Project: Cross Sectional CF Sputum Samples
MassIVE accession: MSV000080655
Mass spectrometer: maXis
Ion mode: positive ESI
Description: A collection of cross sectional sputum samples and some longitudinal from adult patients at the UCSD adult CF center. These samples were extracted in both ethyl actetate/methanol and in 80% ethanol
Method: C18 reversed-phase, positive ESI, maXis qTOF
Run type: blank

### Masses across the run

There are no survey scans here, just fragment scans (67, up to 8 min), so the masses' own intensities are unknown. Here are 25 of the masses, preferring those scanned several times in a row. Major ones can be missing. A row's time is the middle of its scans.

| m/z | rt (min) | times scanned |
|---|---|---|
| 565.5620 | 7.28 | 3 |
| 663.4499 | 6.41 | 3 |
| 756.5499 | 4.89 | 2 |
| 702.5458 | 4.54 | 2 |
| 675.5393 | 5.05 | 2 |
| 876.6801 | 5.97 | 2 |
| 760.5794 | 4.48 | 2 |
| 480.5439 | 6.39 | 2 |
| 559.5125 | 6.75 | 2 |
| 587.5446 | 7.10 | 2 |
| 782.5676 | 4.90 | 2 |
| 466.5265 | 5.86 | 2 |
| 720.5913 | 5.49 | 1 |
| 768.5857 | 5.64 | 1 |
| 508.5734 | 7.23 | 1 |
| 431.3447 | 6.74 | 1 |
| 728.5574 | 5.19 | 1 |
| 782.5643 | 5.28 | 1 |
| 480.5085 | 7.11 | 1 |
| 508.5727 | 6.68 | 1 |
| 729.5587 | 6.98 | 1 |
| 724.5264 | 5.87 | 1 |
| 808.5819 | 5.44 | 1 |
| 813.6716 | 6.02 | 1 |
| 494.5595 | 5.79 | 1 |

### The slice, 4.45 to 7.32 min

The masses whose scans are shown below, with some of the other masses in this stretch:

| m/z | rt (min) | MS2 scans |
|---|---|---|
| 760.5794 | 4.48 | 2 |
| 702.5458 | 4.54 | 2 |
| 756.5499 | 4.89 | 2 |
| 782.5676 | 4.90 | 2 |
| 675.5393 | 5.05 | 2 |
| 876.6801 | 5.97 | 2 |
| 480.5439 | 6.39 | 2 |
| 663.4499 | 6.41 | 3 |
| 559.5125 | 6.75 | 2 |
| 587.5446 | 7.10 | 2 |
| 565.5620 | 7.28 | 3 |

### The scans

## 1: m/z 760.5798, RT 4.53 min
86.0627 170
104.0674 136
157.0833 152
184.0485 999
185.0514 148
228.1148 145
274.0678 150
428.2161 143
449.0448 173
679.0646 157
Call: Ion formula probably C42H83NO8P+. A better scan would help confirm this. Much of the strong signal is not assigned to this ion.

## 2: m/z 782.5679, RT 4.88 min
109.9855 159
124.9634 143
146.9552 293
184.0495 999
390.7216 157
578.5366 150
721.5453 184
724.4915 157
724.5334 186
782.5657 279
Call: A weak lead: PC 36:4, C44H80NO8P, [M+H]+.

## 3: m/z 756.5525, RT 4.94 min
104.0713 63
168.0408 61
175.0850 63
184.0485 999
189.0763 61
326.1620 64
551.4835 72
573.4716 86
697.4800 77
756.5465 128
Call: Low-mass fragments fit 104.0713 C4H10NO2+. Tentative formulas, best first: C40H80NNaO8P+, score 0.11. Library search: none.

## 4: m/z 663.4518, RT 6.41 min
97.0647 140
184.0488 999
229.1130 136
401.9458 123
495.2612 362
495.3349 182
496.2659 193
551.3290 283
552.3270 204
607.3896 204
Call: Ion formula probably C42H64O4P+. A better scan would help confirm this. Much of the strong signal is not assigned to this ion.

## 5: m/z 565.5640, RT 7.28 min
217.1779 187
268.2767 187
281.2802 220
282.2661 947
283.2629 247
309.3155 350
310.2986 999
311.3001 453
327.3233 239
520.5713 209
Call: No confident formula. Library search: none.

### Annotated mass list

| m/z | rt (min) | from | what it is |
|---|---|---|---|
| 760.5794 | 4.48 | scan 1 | tentatively C42H83NO8P+ (the spectrum may be mixed) |
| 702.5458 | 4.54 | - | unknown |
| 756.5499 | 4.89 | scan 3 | unknown |
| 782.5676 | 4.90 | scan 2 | tentatively PC 36:4, C44H80NO8P [M+H]+ |
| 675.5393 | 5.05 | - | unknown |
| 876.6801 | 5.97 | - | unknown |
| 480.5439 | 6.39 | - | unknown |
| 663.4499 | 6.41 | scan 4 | tentatively C42H64O4P+ (the spectrum may be mixed) |
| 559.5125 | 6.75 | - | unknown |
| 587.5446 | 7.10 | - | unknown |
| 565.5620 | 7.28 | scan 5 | unknown |